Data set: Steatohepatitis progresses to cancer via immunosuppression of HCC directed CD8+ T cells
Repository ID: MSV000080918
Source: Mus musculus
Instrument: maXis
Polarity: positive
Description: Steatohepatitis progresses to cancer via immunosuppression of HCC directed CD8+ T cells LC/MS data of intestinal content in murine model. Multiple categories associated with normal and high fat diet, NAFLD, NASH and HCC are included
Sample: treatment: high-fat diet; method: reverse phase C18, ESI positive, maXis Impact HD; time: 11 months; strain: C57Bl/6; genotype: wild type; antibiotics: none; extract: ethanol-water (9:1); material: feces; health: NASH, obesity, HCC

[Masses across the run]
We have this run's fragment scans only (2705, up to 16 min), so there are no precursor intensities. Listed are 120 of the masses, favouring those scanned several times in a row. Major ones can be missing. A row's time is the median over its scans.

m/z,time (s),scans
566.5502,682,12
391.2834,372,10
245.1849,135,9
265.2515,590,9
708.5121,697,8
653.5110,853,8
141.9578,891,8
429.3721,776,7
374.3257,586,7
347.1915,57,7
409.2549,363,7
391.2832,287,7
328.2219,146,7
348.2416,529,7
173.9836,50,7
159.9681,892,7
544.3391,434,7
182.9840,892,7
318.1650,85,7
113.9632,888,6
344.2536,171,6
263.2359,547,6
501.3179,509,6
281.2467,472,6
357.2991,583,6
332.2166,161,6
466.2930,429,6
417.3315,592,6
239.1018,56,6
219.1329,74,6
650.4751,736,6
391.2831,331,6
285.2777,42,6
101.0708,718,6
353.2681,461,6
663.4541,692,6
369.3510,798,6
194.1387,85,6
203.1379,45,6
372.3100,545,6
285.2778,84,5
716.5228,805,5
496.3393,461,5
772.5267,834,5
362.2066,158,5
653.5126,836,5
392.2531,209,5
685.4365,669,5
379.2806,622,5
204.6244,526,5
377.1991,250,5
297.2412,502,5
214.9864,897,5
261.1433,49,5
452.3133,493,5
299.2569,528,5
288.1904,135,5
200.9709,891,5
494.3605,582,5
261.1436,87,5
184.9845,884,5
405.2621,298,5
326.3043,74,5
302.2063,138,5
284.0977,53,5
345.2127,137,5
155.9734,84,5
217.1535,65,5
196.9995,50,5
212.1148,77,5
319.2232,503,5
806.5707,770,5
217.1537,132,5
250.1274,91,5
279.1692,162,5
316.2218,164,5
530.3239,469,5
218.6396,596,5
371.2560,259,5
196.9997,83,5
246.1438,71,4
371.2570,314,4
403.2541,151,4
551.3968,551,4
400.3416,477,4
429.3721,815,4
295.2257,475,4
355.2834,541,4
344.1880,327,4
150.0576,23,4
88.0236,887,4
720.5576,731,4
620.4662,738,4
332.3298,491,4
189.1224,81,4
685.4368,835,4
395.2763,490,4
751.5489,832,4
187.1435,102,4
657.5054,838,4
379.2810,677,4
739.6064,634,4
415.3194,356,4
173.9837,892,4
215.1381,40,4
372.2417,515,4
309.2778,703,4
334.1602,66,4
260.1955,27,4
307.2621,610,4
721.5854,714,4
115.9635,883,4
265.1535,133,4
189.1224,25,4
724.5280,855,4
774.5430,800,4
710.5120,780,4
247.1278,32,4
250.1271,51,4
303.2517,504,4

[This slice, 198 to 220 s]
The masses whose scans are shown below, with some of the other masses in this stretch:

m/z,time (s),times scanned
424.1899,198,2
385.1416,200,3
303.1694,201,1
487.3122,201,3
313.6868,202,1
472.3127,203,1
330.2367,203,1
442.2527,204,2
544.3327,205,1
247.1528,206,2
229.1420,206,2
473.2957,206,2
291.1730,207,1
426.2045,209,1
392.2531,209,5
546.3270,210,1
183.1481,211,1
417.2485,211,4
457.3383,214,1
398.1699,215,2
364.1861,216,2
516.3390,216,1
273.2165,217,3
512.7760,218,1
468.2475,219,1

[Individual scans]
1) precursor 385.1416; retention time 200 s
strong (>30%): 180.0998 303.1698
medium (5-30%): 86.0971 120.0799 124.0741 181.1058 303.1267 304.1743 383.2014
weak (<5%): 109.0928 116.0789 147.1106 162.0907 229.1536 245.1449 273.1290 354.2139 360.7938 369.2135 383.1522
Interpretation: By mass alone: 120.0799 C8H10N+, 86.0971 C5H12N+. Ranked ion formulas (unconfirmed): C17H25N2O6S+ 0.12. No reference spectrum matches.

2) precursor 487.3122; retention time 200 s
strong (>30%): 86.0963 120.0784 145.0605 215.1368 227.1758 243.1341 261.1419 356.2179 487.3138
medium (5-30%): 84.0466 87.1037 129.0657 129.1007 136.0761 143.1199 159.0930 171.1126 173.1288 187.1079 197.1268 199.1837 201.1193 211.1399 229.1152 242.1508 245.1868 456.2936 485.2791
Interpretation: Tentative composition C23H43N4O7+. A better scan would help confirm this.
Assigned peaks: 487.3138 = C23H43N4O7+ precursor | 456.2936 = C22H40N4O6+• | 356.2179 = C17H30N3O5+ | 261.1419 = C11H21N2O5+ | 245.1868 = C12H25N2O3+ | 243.1341 = C11H19N2O4+ | 229.1152 = C5H17N4O6+ | 227.1758 = C12H23N2O2+ | 215.1368 = C10H19N2O3+ | 211.1399 = C6H19N4O4+ | 197.1268 = C10H17N2O2+ | 187.1079 = C8H15N2O3+ | 173.1288 = C8H17N2O2+ | 171.1126 = C8H15N2O2+ | 145.0605 = C5H9N2O3+ | 136.0761 = C8H10NO+ | 129.1007 = C6H13N2O+ | 129.0657 = C5H9N2O2+ | 86.0963 = C5H12N+

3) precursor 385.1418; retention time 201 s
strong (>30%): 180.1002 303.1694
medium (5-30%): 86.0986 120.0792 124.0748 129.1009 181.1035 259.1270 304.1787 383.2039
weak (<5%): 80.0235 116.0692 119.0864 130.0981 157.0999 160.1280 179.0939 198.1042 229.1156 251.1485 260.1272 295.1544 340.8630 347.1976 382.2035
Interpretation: Ranked ion formulas (unconfirmed): C17H25N2O6S+ 0.11. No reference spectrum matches.

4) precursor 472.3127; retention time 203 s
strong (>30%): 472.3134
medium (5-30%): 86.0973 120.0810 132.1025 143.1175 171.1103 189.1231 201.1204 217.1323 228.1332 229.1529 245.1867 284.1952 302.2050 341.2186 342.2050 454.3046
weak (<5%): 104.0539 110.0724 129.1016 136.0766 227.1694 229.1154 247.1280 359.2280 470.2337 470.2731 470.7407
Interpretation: Tentative composition C22H42N5O6+. The call may need more than this one scan.
Assigned peaks: 472.3134 = C22H42N5O6+ precursor | 454.3046 = C22H40N5O5+ (loss of H2O) | 359.2280 = C16H31N4O5+ | 341.2186 = C16H29N4O4+ | 302.2050 = C14H28N3O4+ | 284.1952 = C14H26N3O3+ | 247.1280 = C10H19N2O5+ | 245.1867 = C12H25N2O3+ | 229.1529 = C11H21N2O3+ | 229.1154 = C5H17N4O6+ | 228.1332 = C10H18N3O3+ | 217.1323 = C13H17N2O+ | 189.1231 = C8H17N2O3+ | 143.1175 = C7H15N2O+ | 132.1025 = C6H14NO2+ | 129.1016 = C6H13N2O+ | 120.0810 = C8H10N+ | 86.0973 = C5H12N+

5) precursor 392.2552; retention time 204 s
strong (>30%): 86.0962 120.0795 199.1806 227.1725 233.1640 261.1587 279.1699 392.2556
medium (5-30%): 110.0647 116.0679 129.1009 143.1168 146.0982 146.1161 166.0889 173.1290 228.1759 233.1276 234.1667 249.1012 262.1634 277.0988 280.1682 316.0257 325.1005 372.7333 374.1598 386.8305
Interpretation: Likely formula C21H33N3O4 ([M+H]+, ion C21H34N3O4+). A better scan would help confirm this.
Assigned peaks: 392.2556 = C21H34N3O4+ precursor | 280.1682 = C19H22NO+ | 279.1699 = C15H23N2O3+ | 261.1587 = C15H21N2O2+ | 233.1640 = C14H21N2O+ | 233.1276 = C13H17N2O2+ | 199.1806 = C11H23N2O+ | 173.1290 = C8H17N2O2+ | 146.1161 = C7H16NO2+ | 143.1168 = C7H15N2O+ | 129.1009 = C6H13N2O+ | 120.0795 = C8H10N+ | 86.0962 = C5H12N+
Structure candidates for C21H33N3O4 [M+H]+, most likely first: Phe-Leu-Leu, CC(C)CC(NC(=O)C(CC(C)C)NC(=O)C(N)Cc1ccccc1)C(=O)O (10%) | Phe-Ile-Leu, CCC(C)C(NC(=O)C(N)Cc1ccccc1)C(=O)NC(CC(C)C)C(=O)O (8%) | Leu-Phe-Leu, CC(C)CC(N)C(=O)NC(Cc1ccccc1)C(=O)NC(CC(C)C)C(=O)O (7%) | Leu-Phe-Ile, CCC(C)C(NC(=O)C(Cc1ccccc1)NC(=O)C(N)CC(C)C)C(=O)O (3%) | Phe-Leu-Ile, CCC(C)C(NC(=O)C(CC(C)C)NC(=O)C(N)Cc1ccccc1)C(=O)O (3%) | none of these (69%)

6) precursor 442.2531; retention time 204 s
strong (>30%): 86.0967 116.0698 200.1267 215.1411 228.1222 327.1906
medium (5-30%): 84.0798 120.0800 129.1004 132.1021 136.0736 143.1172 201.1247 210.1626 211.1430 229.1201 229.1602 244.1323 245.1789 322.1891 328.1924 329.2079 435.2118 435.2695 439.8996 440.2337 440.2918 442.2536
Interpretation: [M+H]+ of C21H35N3O7; a weak lead is COC(=O)CCC(=O)NC(CC(C)C)C(=O)NC(C(=O)N1CCCC1C(=O)O)C(C)C or something close to it. Likely class: Carboxylic acids and derivatives.
Assigned peaks: 442.2536 = C21H36N3O7+ precursor | 329.2079 = C16H29N2O5+ | 327.1906 = C16H27N2O5+ | 322.1891 = C20H24N3O+ | 228.1222 = C11H18NO4+ | 211.1430 = C11H19N2O2+ | 200.1267 = C10H18NO3+ | 143.1172 = C7H15N2O+ | 132.1021 = C6H14NO2+ | 120.0800 = C8H10N+ | 116.0698 = C5H10NO2+ | 86.0967 = C5H12N+ | 84.0798 = C5H10N+
Structure candidates for C21H35N3O7 [M+H]+, most likely first: COC(=O)CCC(=O)NC(CC(C)C)C(=O)NC(C(=O)N1CCCC1C(=O)O)C(C)C (11%) | CC(C)CC(NC(=O)CCCC(=O)O)C(=O)NC(C(=O)N1CCCC1C(=O)O)C(C)C (in silico) (3%) | none of these (86%)

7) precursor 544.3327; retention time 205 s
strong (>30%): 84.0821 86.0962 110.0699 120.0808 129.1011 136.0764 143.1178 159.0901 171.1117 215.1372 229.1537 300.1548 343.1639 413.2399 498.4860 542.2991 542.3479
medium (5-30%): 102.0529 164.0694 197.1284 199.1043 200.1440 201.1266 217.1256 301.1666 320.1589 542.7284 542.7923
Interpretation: By mass alone: 136.0764 C8H10NO+, 120.0808 C8H10N+, 86.0962 C5H12N+. No formula scored well. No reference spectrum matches.

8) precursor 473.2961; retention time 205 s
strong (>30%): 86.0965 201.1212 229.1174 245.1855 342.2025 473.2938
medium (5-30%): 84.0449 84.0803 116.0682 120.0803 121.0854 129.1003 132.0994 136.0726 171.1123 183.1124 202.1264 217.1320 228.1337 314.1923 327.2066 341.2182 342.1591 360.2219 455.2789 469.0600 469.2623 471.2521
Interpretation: Tentative composition C22H41N4O7+.
Assigned peaks: 473.2938 = C22H41N4O7+ precursor | 342.2025 = C16H28N3O5+ | 341.2182 = C16H29N4O4+ | 327.2066 = C20H27N2O2+ | 314.1923 = C11H28N3O7+ | 245.1855 = C12H25N2O3+ | 229.1174 = C10H17N2O4+ | 228.1337 = C10H18N3O3+ | 217.1320 = C13H17N2O+ | 183.1124 = C9H15N2O2+ | 171.1123 = C8H15N2O2+ | 121.0854 = C5H13O3+ | 120.0803 = C8H10N+ | 86.0965 = C5H12N+ | 84.0803 = C5H10N+ | 84.0449 = C4H6NO+

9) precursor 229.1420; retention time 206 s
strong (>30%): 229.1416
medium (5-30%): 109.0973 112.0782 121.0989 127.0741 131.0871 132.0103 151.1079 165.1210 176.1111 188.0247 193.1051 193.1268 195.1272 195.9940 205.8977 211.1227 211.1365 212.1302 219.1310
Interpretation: Ion formula C12H21O4+; adduct and structure open. A better scan would help confirm this.

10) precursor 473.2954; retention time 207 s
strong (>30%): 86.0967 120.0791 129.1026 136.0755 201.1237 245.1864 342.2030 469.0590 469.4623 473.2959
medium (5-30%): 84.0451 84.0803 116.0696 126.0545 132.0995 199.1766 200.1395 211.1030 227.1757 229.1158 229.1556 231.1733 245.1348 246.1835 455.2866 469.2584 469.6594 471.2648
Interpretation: Tentative composition C22H41N4O7+.
Assigned peaks: 473.2959 = C22H41N4O7+ precursor | 455.2866 = C22H39N4O6+ (loss of H2O) | 246.1835 = C16H24NO+ | 245.1864 = C12H25N2O3+ | 231.1733 = C16H23O+ | 229.1556 = C11H21N2O3+ | 227.1757 = C12H23N2O2+ | 211.1030 = C5H15N4O5+ | 201.1237 = C9H17N2O3+ | 200.1395 = C9H18N3O2+ | 136.0755 = C8H10NO+ | 129.1026 = C6H13N2O+ | 126.0545 = C6H8NO2+ | 116.0696 = C5H10NO2+ | 86.0967 = C5H12N+ | 84.0803 = C5H10N+ | 84.0451 = C4H6NO+

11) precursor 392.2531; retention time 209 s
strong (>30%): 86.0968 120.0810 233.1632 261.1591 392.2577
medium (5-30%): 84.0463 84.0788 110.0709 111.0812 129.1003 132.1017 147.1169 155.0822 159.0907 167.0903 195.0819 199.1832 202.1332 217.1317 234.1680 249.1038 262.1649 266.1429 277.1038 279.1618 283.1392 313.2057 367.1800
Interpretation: [M+H]+ of C21H33N3O4; a weak lead is Phe-Leu-Leu, CC(C)CC(NC(=O)C(CC(C)C)NC(=O)C(N)Cc1ccccc1)C(=O)O or something close to it. Likely class: Polypeptides.
Assigned peaks: 392.2577 = C21H34N3O4+ precursor | 261.1591 = C15H21N2O2+ | 233.1632 = C14H21N2O+ | 217.1317 = C13H17N2O+ | 202.1332 = C12H16N3+ | 159.0907 = C10H11N2+ | 155.0822 = C7H11N2O2+ | 147.1169 = C11H15+ | 132.1017 = C6H14NO2+ | 120.0810 = C8H10N+ | 111.0812 = C7H11O+ | 110.0709 = C5H8N3+ | 86.0968 = C5H12N+
Structure candidates for C21H33N3O4 [M+H]+, most likely first: Phe-Leu-Leu, CC(C)CC(NC(=O)C(CC(C)C)NC(=O)C(N)Cc1ccccc1)C(=O)O (8%) | Phe-Ile-Leu, CCC(C)C(NC(=O)C(N)Cc1ccccc1)C(=O)NC(CC(C)C)C(=O)O (3%) | none of these (89%)

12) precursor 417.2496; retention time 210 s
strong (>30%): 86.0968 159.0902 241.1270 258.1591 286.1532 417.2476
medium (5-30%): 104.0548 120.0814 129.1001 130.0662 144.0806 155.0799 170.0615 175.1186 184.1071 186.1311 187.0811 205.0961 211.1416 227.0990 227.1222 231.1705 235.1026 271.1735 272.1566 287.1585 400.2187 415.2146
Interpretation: Tentative composition C22H33N4O4+.
Assigned peaks: 417.2476 = C22H33N4O4+ precursor | 286.1532 = C16H20N3O2+ | 258.1591 = C15H20N3O+ | 241.1270 = C10H17N4O3+ | 231.1705 = C11H23N2O3+ | 205.0961 = C11H13N2O2+ | 187.0811 = C6H11N4O3+ | 184.1071 = C8H14N3O2+ | 175.1186 = C6H15N4O2+ | 159.0902 = C10H11N2+ | 155.0799 = C7H11N2O2+ | 144.0806 = C10H10N+ | 120.0814 = C8H10N+ | 86.0968 = C5H12N+
Structure candidates for C22H32N4O4 [M+H]+, most likely first: CC(C)CC(NC(=O)C(NC(=O)C(N)Cc1c[nH]c2ccccc12)C(C)C)C(=O)O (14%) | CCC(C)C(NC(=O)C(Cc1c[nH]c2ccccc12)NC(=O)C(N)C(C)C)C(=O)O (9%) | CCC(C)C(NC(=O)C(NC(=O)C(N)Cc1c[nH]c2ccccc12)C(C)C)C(=O)O (8%) | CC(C)CC(NC(=O)C(Cc1c[nH]c2ccccc12)NC(=O)C(N)C(C)C)C(=O)O (6%) | none of these (63%)

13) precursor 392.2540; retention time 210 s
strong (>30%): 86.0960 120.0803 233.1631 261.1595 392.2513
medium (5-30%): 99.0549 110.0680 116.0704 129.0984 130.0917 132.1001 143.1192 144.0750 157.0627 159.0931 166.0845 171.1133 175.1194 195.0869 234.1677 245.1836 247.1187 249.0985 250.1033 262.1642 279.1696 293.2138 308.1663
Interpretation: Likely formula C21H33N3O4 ([M+H]+, ion C21H34N3O4+).
Assigned peaks: 392.2513 = C21H34N3O4+ precursor | 279.1696 = C15H23N2O3+ | 261.1595 = C15H21N2O2+ | 245.1836 = C12H25N2O3+ | 233.1631 = C14H21N2O+ | 171.1133 = C8H15N2O2+ | 166.0845 = C9H12NO2+ | 120.0803 = C8H10N+ | 116.0704 = C5H10NO2+ | 99.0549 = C4H7N2O+ | 86.0960 = C5H12N+
Structure candidates for C21H33N3O4 [M+H]+, most likely first: Phe-Leu-Leu, CC(C)CC(NC(=O)C(CC(C)C)NC(=O)C(N)Cc1ccccc1)C(=O)O (14%) | Phe-Ile-Leu, CCC(C)C(NC(=O)C(N)Cc1ccccc1)C(=O)NC(CC(C)C)C(=O)O (11%) | Leu-Phe-Leu, CC(C)CC(N)C(=O)NC(Cc1ccccc1)C(=O)NC(CC(C)C)C(=O)O (9%) | Leu-Phe-Ile, CCC(C)C(NC(=O)C(Cc1ccccc1)NC(=O)C(N)CC(C)C)C(=O)O (5%) | Phe-Leu-Ile, CCC(C)C(NC(=O)C(CC(C)C)NC(=O)C(N)Cc1ccccc1)C(=O)O (4%) | none of these (57%)

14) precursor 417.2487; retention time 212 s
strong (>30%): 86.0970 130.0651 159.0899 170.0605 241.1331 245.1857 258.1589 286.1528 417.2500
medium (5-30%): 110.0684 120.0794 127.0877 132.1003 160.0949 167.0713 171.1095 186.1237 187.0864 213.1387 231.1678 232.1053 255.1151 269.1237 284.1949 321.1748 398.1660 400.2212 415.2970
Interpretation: Likely formula C22H32N4O4 ([M+H]+, ion C22H33N4O4+).
Assigned peaks: 417.2500 = C22H33N4O4+ precursor | 400.2212 = C22H30N3O4+ (loss of NH3) | 286.1528 = C16H20N3O2+ | 284.1949 = C14H26N3O3+ | 269.1237 = C11H17N4O4+ | 258.1589 = C15H20N3O+ | 255.1151 = C20H15+ | 245.1857 = C12H25N2O3+ | 241.1331 = C15H17N2O+ | 213.1387 = C14H17N2+ | 187.0864 = C11H11N2O+ | 186.1237 = C8H16N3O2+ | 170.0605 = C11H8NO+ | 167.0713 = C12H9N+• | 130.0651 = C9H8N+ | 120.0794 = C8H10N+ | 86.0970 = C5H12N+

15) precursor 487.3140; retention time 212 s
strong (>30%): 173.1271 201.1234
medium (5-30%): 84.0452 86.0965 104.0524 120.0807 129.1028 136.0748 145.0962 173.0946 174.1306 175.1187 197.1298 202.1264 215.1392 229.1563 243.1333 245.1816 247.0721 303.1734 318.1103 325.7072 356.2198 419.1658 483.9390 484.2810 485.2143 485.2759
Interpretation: Tentative composition C23H43N4O7+. The call may need more than this one scan.
Assigned peaks: 356.2198 = C22H30NO3+ | 247.0721 = C12H11N2O4+ | 243.1333 = C11H19N2O4+ | 229.1563 = C14H19N3+• | 215.1392 = C10H19N2O3+ | 201.1234 = C9H17N2O3+ | 175.1187 = C6H15N4O2+ | 173.1271 = C8H17N2O2+ | 145.0962 = C6H13N2O2+ | 136.0748 = C8H10NO+ | 129.1028 = C6H13N2O+ | 120.0807 = C8H10N+ | 86.0965 = C5H12N+ | 84.0452 = C4H6NO+

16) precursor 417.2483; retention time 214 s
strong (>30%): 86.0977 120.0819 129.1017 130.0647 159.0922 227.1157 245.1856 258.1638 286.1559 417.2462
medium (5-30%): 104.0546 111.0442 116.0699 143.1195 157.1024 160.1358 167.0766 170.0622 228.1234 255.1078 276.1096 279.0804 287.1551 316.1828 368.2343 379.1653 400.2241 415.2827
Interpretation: Tentative composition C22H33N4O4+.
Assigned peaks: 417.2462 = C22H33N4O4+ precursor | 400.2241 = C22H30N3O4+ (loss of NH3) | 287.1551 = C20H19N2+ | 276.1096 = C14H16N2O4+• | 255.1078 = C10H15N4O4+ | 245.1856 = C12H25N2O3+ | 228.1234 = C11H18NO4+ | 227.1157 = C14H15N2O+ | 159.0922 = C10H11N2+ | 130.0647 = C9H8N+ | 129.1017 = C6H13N2O+ | 116.0699 = C5H10NO2+ | 111.0442 = C6H7O2+
Structure candidates for C22H32N4O4 [M+H]+, most likely first: CC(C)CC(NC(=O)C(NC(=O)C(N)Cc1c[nH]c2ccccc12)C(C)C)C(=O)O (19%) | CCC(C)C(NC(=O)C(NC(=O)C(N)Cc1c[nH]c2ccccc12)C(C)C)C(=O)O (13%) | CCC(C)C(NC(=O)C(Cc1c[nH]c2ccccc12)NC(=O)C(N)C(C)C)C(=O)O (9%) | CCCC(NC(=O)C(N)Cc1c[nH]c2ccccc12)C(=O)NC(C(=O)O)C(C)CC (in silico) (3%) | none of these (56%)

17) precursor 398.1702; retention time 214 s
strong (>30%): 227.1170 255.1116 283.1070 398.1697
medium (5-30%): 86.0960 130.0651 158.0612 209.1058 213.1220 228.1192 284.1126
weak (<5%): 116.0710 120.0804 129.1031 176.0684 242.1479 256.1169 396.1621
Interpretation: Likely formula C21H23N3O5 ([M+H]+, ion C21H24N3O5+).
Assigned peaks: 398.1697 = C21H24N3O5+ precursor | 283.1070 = C16H15N2O3+ | 255.1116 = C15H15N2O2+ | 227.1170 = C14H15N2O+ | 213.1220 = C10H17N2O3+ | 209.1058 = C14H13N2+ | 130.0651 = C9H8N+ | 120.0804 = C8H10N+ | 116.0710 = C5H10NO2+ | 86.0960 = C5H12N+
Structure candidates for C21H23N3O5 [M+H]+, most likely first: O=C(Cc1c[nH]c2ccccc12)C(=O)N1CCCC1C(=O)N1CCCC1C(=O)O (in silico) (21%) | none of these (79%)

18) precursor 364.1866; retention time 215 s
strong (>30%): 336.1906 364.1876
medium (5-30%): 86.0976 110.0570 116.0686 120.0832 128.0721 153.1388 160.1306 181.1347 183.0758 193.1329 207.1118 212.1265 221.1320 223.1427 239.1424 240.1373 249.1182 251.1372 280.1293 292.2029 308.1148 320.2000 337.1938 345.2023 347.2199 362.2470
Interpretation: Tentative composition C18H26N3O5+. A better scan would help confirm this.
Assigned peaks: 364.1876 = C18H26N3O5+ precursor | 336.1906 = C17H26N3O4+ (loss of CO) | 292.2029 = C16H26N3O2+ (loss of C2O3) | 280.1293 = C13H18N3O4+ (loss of C5H8O) | 251.1372 = C13H19N2O3+ | 240.1373 = C16H18NO+ | 239.1424 = C17H19O+ | 223.1427 = C12H19N2O2+ | 221.1320 = C17H17+ | 212.1265 = C11H18NO3+ | 207.1118 = C11H15N2O2+ | 193.1329 = C11H17N2O+ | 183.0758 = C8H11N2O3+ | 153.1388 = C9H17N2+

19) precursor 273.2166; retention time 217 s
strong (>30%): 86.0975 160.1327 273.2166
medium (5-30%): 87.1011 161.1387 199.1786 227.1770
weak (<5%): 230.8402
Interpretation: Likely formula C14H28N2O3 ([M+H]+, ion C14H29N2O3+). A better scan would help confirm this.
Assigned peaks: 273.2166 = C14H29N2O3+ precursor | 199.1786 = C11H23N2O+ (loss of C3H6O2) | 160.1327 = C8H18NO2+

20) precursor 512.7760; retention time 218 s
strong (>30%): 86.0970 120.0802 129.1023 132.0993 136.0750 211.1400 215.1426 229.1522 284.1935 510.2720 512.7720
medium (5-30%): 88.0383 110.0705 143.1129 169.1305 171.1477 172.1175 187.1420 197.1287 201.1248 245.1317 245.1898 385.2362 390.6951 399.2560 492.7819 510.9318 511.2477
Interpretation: By mass alone: 120.0802 C8H10N+, 88.0383 C3H6NO2+, 86.0970 C5H12N+. No formula scored well. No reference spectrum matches.

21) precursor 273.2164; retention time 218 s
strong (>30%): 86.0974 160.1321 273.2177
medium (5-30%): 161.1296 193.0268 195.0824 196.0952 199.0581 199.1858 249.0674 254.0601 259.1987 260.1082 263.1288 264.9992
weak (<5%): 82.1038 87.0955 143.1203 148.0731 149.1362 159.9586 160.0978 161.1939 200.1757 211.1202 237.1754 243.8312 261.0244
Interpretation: Likely formula C14H28N2O3 ([M+H]+, ion C14H29N2O3+). Likely class: Carboxylic acids and derivatives.
Assigned peaks: 273.2177 = C14H29N2O3+ precursor | 160.1321 = C8H18NO2+ | 86.0974 = C5H12N+
Structure candidates for C14H28N2O3 [M+H]+, most likely first: CC(C)CC(CNC(=O)C(N)CC(C)C)CC(=O)O (7%) | CCOC(=O)C(CC(C)C)NC(=O)C(N)CC(C)C (in silico) (4%) | none of these (89%)

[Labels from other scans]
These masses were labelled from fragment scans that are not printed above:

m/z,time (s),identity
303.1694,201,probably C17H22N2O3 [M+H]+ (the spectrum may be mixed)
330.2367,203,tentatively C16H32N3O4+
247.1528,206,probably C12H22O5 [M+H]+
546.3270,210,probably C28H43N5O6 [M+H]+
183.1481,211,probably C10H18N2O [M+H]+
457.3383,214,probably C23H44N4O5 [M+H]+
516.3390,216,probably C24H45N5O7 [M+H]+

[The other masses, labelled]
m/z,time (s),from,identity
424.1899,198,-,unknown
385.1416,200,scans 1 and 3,unknown
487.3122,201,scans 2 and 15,tentatively C23H43N4O7+
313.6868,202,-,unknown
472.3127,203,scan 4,tentatively C22H42N5O6+
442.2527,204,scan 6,"tentatively COC(=O)CCC(=O)NC(CC(C)C)C(=O)NC(C(=O)N1CCCC1C(=O)O)C(C)C or an isomer, C21H35N3O7 [M+H]+"
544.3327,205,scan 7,unknown
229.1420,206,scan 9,probably C12H21O4+
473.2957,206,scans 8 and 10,tentatively C22H41N4O7+
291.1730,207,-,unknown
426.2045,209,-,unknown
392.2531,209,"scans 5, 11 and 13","tentatively Phe-Leu-Leu or an isomer, C21H33N3O4 [M+H]+"
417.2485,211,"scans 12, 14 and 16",probably C22H32N4O4 [M+H]+
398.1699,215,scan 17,probably C21H23N3O5 [M+H]+
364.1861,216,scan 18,tentatively C18H26N3O5+
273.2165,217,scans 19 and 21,probably C14H28N2O3 [M+H]+
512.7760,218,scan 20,unknown
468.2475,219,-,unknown